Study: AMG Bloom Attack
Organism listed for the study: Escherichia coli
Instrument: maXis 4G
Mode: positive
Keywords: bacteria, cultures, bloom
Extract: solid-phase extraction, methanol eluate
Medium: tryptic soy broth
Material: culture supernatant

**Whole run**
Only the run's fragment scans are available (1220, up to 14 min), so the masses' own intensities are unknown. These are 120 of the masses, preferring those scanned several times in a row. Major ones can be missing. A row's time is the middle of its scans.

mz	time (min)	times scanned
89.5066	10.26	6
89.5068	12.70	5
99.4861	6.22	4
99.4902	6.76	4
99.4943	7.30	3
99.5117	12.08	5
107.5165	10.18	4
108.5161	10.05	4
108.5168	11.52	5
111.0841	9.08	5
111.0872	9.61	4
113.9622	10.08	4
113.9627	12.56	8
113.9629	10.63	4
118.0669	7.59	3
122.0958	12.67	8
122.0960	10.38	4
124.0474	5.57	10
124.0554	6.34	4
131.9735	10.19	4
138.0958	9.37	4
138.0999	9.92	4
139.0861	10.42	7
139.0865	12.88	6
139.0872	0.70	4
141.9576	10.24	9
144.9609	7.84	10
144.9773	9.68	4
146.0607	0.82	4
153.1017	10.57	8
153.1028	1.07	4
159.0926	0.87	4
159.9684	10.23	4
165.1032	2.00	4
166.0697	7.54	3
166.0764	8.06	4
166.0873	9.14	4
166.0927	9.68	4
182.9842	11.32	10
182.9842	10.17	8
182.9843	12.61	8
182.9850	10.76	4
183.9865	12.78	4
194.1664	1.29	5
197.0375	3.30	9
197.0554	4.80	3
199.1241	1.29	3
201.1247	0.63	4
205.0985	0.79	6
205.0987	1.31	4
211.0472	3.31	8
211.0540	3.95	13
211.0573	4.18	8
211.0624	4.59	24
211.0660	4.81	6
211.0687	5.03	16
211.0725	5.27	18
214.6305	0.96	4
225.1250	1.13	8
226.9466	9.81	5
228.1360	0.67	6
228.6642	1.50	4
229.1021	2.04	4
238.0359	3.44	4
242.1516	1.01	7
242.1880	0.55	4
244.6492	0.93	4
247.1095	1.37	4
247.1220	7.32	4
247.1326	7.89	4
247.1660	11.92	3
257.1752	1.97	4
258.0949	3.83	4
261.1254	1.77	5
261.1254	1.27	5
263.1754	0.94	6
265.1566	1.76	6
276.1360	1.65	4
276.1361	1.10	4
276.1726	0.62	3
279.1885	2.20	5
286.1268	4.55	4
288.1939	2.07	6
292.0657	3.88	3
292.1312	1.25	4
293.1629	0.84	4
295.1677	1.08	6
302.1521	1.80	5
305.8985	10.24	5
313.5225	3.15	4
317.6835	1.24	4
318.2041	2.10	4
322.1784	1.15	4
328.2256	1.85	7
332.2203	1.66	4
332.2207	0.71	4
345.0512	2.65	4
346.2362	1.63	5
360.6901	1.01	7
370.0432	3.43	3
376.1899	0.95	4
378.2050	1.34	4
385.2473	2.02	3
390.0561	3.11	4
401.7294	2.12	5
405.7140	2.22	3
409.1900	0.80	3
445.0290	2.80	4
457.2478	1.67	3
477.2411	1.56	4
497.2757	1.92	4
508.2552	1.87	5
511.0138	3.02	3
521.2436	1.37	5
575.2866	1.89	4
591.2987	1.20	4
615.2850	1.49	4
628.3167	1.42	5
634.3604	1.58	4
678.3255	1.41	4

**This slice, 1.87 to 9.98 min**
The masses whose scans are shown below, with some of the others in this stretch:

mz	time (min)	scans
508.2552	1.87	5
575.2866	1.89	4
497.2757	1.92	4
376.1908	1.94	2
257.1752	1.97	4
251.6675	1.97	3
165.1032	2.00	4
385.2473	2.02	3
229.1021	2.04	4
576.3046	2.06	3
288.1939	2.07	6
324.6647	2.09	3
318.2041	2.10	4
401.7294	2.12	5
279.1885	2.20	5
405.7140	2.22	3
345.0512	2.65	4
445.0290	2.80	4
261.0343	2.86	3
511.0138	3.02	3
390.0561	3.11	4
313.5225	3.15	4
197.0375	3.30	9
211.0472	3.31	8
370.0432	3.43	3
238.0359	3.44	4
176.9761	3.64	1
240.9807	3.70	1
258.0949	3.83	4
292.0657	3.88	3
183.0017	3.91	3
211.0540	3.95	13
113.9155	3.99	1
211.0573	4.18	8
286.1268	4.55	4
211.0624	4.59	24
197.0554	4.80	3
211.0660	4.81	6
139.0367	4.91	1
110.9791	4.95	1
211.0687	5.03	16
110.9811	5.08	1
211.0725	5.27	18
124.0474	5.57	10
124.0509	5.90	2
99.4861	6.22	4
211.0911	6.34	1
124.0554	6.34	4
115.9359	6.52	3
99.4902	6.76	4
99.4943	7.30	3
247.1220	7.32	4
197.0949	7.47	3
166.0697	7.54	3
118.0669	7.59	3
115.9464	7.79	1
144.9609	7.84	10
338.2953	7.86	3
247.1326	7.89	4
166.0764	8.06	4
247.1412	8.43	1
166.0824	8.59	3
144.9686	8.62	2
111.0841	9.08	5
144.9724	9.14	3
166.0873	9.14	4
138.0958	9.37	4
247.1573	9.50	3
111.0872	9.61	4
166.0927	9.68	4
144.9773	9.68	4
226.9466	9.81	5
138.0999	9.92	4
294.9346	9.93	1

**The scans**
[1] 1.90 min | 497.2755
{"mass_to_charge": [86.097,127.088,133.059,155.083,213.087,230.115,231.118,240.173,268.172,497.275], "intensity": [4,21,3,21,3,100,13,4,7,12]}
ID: [M+H]+ of C22H36N6O7; a weak lead is CCC(C)C(NC(=O)C1CCCN1C(=O)CN)C(=O)N1CCCC1C(=O)NC(CC(N)=O)C(=O)O or something close to it. Estimated probability 0.52. Likely class: Polypeptides.
Peak assignments:
- 497.275: C22H37N6O7+ precursor
- 268.172: C11H26NO6+
- 240.173: C17H22N+
- 127.088: C6H11N2O+
- 86.097: C5H12N+

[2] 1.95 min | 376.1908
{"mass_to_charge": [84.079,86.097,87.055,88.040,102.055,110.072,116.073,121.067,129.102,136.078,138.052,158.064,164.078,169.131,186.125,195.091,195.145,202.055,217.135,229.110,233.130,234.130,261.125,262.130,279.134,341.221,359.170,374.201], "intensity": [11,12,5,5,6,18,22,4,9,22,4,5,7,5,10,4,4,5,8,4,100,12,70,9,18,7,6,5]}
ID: [M+H]+ of C19H25N3O5; a weak lead is Pro-Tyr-Pro, O=C(NC(Cc1ccc(O)cc1)C(=O)N1CCCC1C(=O)O)C1CCCN1 or something close to it. Estimated probability 0.56.
Peak assignments:
- 279.134: C14H19N2O4+ (loss of C5H7NO)
- 217.135: C13H17N2O+
- 195.091: C13H11N2+
- 129.102: C6H13N2O+
- 110.072: C5H8N3+
- 102.055: C4H8NO2+
- 88.040: C3H6NO2+
- 87.055: C3H7N2O+
- 86.097: C5H12N+
- 84.079: C5H10N+

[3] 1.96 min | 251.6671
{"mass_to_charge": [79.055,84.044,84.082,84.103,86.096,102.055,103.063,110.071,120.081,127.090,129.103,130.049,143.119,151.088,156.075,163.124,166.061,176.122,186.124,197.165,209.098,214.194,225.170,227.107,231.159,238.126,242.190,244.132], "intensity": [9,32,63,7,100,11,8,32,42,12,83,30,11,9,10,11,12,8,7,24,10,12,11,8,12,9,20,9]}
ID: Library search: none. No formula scored well.

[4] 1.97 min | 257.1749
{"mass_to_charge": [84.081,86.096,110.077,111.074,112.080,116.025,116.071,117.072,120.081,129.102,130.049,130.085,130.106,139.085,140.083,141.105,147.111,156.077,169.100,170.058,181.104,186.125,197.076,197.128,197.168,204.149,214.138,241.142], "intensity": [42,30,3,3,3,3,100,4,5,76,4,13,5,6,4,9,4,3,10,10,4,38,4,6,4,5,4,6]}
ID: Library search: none. No formula scored well. By mass alone: 86.096 C5H12N+, 84.081 C5H10N+.

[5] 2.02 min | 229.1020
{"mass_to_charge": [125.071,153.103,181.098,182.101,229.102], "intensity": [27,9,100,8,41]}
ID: [M+H]+ of C10H16N2O2S; a weak lead is cyclo(methionylpropyl), CSCCC1NC(=O)C2CCCN2C1=O or something close to it. Estimated probability 0.60.
Peak assignments:
- 229.102: C10H17N2O2S+ precursor
- 181.098: C9H13N2O2+ (loss of CH4S)
- 153.103: C8H13N2O+ (loss of C2H4OS)
- 125.071: C6H9N2O+

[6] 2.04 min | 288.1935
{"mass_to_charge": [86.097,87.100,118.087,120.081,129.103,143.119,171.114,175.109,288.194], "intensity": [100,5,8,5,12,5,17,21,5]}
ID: [M+H]+ of C13H25N3O4; a weak lead is Ile-Gly-Val, CCC(C)C(N)C(=O)NCC(=O)NC(C(=O)O)C(C)C or something close to it. Estimated probability 0.56. Likely class: Polypeptides.
Peak assignments:
- 288.194: C13H26N3O4+ precursor
- 175.109: C7H15N2O3+
- 143.119: C7H15N2O+
- 129.103: C6H13N2O+
- 120.081: C8H10N+
- 118.087: C5H12NO2+
- 86.097: C5H12N+

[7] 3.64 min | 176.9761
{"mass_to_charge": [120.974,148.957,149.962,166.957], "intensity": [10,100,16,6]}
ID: Reads as inorganic or metal-containing ion. Estimated probability 0.80.

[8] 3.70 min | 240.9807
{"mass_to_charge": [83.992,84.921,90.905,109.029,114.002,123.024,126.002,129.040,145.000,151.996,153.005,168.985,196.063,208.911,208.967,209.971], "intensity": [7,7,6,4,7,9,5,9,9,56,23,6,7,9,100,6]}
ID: Reads as inorganic or metal-containing ion. Estimated probability 0.80.

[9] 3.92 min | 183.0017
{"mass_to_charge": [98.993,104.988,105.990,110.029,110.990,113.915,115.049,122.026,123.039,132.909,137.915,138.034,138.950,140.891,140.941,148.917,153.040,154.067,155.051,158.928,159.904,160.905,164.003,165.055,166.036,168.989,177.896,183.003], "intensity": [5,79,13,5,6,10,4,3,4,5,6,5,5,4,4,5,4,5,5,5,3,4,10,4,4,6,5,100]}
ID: Reads as inorganic or metal-containing ion. A better scan would help confirm this. Estimated probability 0.78.

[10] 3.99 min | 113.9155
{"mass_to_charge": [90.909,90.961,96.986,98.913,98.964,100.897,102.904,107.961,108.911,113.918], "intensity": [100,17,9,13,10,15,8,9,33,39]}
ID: Reads as inorganic or metal-containing ion. Estimated probability 0.80.

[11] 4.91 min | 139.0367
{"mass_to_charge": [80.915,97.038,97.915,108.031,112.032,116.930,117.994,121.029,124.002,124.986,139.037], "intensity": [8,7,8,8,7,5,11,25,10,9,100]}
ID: Best ion formula, uncertain: C5H8NaO3+.

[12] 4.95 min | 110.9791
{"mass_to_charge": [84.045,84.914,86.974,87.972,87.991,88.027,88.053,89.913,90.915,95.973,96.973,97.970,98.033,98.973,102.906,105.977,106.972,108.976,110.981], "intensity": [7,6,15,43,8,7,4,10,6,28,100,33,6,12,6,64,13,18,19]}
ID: Reads as inorganic or metal-containing ion. Estimated probability 0.80.

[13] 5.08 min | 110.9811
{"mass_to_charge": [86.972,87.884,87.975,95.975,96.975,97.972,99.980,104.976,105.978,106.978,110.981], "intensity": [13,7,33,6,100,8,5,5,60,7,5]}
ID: Reads as inorganic or metal-containing ion. Estimated probability 0.80.

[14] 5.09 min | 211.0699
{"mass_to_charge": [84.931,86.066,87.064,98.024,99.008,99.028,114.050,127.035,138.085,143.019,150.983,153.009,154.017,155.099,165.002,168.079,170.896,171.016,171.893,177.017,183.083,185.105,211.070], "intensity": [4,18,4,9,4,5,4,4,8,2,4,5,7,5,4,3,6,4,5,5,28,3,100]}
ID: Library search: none. No formula scored well. By mass alone: 99.008 C4H3O3+, 98.024 C4H4NO2+.

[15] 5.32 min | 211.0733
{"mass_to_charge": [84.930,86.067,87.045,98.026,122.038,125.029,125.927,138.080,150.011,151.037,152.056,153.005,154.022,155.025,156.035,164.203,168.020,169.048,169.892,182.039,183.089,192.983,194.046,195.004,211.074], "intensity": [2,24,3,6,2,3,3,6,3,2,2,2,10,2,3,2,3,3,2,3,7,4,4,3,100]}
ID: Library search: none. No formula scored well. Precursor loses NH3 to 194.046. By mass alone: 87.045 C4H7O2+.

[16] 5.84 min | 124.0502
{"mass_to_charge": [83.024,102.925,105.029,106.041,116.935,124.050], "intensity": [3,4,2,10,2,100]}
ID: Best ion formula, uncertain: C5H6N3O+. Estimated probability 0.89.
Peak assignments:
- 124.050: C5H6N3O+ precursor
- 106.041: C5H4N3+ (loss of H2O)
- 83.024: C3H3N2O+ (loss of C2H3N)

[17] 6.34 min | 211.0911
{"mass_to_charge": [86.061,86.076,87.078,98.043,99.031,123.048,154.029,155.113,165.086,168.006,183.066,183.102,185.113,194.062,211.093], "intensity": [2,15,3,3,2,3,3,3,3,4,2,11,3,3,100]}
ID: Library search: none. No formula scored well. Precursor loses NH3 to 194.062, CH2O2 to 165.086. By mass alone: 86.061 C4H8NO+.

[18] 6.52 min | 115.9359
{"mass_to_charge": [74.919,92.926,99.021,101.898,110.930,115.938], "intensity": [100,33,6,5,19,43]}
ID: Reads as inorganic or metal-containing ion. Estimated probability 0.80.

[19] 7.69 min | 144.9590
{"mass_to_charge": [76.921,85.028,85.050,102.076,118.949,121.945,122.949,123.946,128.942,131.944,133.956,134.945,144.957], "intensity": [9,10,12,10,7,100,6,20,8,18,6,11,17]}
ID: Reads as inorganic or metal-containing ion. A better scan would help confirm this. Estimated probability 0.78.

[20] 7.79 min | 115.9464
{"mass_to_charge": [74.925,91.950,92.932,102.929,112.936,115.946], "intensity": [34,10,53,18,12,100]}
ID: Reads as inorganic or metal-containing ion. Estimated probability 0.80.

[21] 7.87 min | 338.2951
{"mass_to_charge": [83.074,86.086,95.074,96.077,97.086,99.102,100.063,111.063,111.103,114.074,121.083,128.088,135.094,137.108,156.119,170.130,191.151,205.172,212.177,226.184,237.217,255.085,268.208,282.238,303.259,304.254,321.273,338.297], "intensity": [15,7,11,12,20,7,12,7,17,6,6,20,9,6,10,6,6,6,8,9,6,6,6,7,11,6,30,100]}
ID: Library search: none. No formula scored well. Precursor loses H2O + NH3 to 303.259. By mass alone: 137.108 C8H13N2+.

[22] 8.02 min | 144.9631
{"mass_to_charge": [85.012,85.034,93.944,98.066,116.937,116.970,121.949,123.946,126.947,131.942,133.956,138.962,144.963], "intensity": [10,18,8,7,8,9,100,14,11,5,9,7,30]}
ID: Reads as inorganic or metal-containing ion. Estimated probability 0.80.

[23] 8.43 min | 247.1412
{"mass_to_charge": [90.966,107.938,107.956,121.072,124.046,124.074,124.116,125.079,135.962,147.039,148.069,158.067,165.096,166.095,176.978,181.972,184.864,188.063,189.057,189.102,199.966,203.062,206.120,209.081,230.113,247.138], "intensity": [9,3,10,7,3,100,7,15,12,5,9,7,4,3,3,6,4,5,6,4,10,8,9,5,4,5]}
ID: Best ion formula, uncertain: C12H20N2NaO2+. This ion alone may not settle the call. Estimated probability 0.86.
Peak assignments:
- 247.138: C12H20N2NaO2+ precursor
- 124.074: C5H11NNaO+
- 121.072: C5H10N2Na+

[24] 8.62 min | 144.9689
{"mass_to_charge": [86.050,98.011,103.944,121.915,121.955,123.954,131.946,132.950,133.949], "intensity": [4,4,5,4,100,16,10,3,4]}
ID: Reads as inorganic or metal-containing ion. Estimated probability 0.80.

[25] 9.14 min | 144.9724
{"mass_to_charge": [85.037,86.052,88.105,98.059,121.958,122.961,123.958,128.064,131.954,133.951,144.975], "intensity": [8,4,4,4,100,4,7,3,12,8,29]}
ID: Reads as inorganic or metal-containing ion. Estimated probability 0.80.

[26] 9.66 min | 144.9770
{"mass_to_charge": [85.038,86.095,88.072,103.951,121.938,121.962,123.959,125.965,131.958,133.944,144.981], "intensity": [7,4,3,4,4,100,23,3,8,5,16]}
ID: Reads as inorganic or metal-containing ion. Estimated probability 0.80.

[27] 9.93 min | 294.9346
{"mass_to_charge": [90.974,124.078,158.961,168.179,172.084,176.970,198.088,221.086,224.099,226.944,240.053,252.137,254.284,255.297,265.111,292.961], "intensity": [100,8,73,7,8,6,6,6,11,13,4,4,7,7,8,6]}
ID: Reads as inorganic or metal-containing ion. Estimated probability 0.80.

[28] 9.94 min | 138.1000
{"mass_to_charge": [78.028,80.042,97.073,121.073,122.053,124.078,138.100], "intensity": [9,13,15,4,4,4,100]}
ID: Composition C5H13N3Na+; not identified further. A better scan would help confirm this.

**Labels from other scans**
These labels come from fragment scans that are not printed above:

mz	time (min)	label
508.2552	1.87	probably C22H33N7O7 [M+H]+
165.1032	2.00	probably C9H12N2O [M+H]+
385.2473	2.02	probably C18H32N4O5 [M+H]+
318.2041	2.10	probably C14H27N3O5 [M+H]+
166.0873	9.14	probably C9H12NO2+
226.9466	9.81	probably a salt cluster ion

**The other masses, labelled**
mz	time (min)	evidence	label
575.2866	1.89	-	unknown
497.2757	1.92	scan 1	tentatively CCC(C)C(NC(=O)C1CCCN1C(=O)CN)C(=O)N1CCCC1C(=O)NC(CC(N)=O)C(=O)O or an isomer, C22H36N6O7 [M+H]+
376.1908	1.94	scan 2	tentatively Pro-Tyr-Pro or an isomer, C19H25N3O5 [M+H]+
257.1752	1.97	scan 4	unknown
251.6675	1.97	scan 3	unknown
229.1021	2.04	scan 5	tentatively cyclo(methionylpropyl) or an isomer, C10H16N2O2S [M+H]+
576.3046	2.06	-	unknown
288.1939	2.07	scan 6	tentatively Ile-Gly-Val or an isomer, C13H25N3O4 [M+H]+
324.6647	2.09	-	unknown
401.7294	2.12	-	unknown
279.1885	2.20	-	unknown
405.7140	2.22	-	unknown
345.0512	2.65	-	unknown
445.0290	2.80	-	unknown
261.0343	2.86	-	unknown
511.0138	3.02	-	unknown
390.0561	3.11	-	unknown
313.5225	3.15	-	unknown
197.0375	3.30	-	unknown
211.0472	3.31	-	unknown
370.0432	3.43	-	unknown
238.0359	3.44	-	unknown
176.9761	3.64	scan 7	probably an inorganic or metal-containing ion
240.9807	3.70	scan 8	probably an inorganic or metal-containing ion
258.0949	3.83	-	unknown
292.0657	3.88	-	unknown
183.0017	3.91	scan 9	probably an inorganic or metal-containing ion
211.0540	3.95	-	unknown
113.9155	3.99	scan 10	probably an inorganic or metal-containing ion
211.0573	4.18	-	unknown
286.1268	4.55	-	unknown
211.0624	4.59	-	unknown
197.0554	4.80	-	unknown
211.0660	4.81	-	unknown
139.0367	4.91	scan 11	tentatively C5H8NaO3+
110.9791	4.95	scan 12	probably an inorganic or metal-containing ion
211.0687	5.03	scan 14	unknown
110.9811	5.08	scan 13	probably an inorganic or metal-containing ion
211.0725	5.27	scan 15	unknown
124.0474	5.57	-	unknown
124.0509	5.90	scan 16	tentatively C5H6N3O+
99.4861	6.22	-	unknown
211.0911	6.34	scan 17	unknown
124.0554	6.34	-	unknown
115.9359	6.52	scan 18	probably an inorganic or metal-containing ion
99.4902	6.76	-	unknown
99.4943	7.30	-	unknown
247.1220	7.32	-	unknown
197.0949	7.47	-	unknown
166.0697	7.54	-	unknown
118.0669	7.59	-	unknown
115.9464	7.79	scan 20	probably an inorganic or metal-containing ion
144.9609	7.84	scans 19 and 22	probably an inorganic or metal-containing ion
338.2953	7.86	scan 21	unknown
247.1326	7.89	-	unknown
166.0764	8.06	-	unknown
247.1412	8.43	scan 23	tentatively C12H20N2NaO2+
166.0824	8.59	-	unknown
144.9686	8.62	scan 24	probably an inorganic or metal-containing ion
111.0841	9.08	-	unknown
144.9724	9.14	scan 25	probably an inorganic or metal-containing ion
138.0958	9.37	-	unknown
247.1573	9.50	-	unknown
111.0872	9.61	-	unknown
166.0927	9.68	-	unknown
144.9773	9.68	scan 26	probably an inorganic or metal-containing ion
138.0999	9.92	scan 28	probably C5H13N3Na+
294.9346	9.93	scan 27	probably an inorganic or metal-containing ion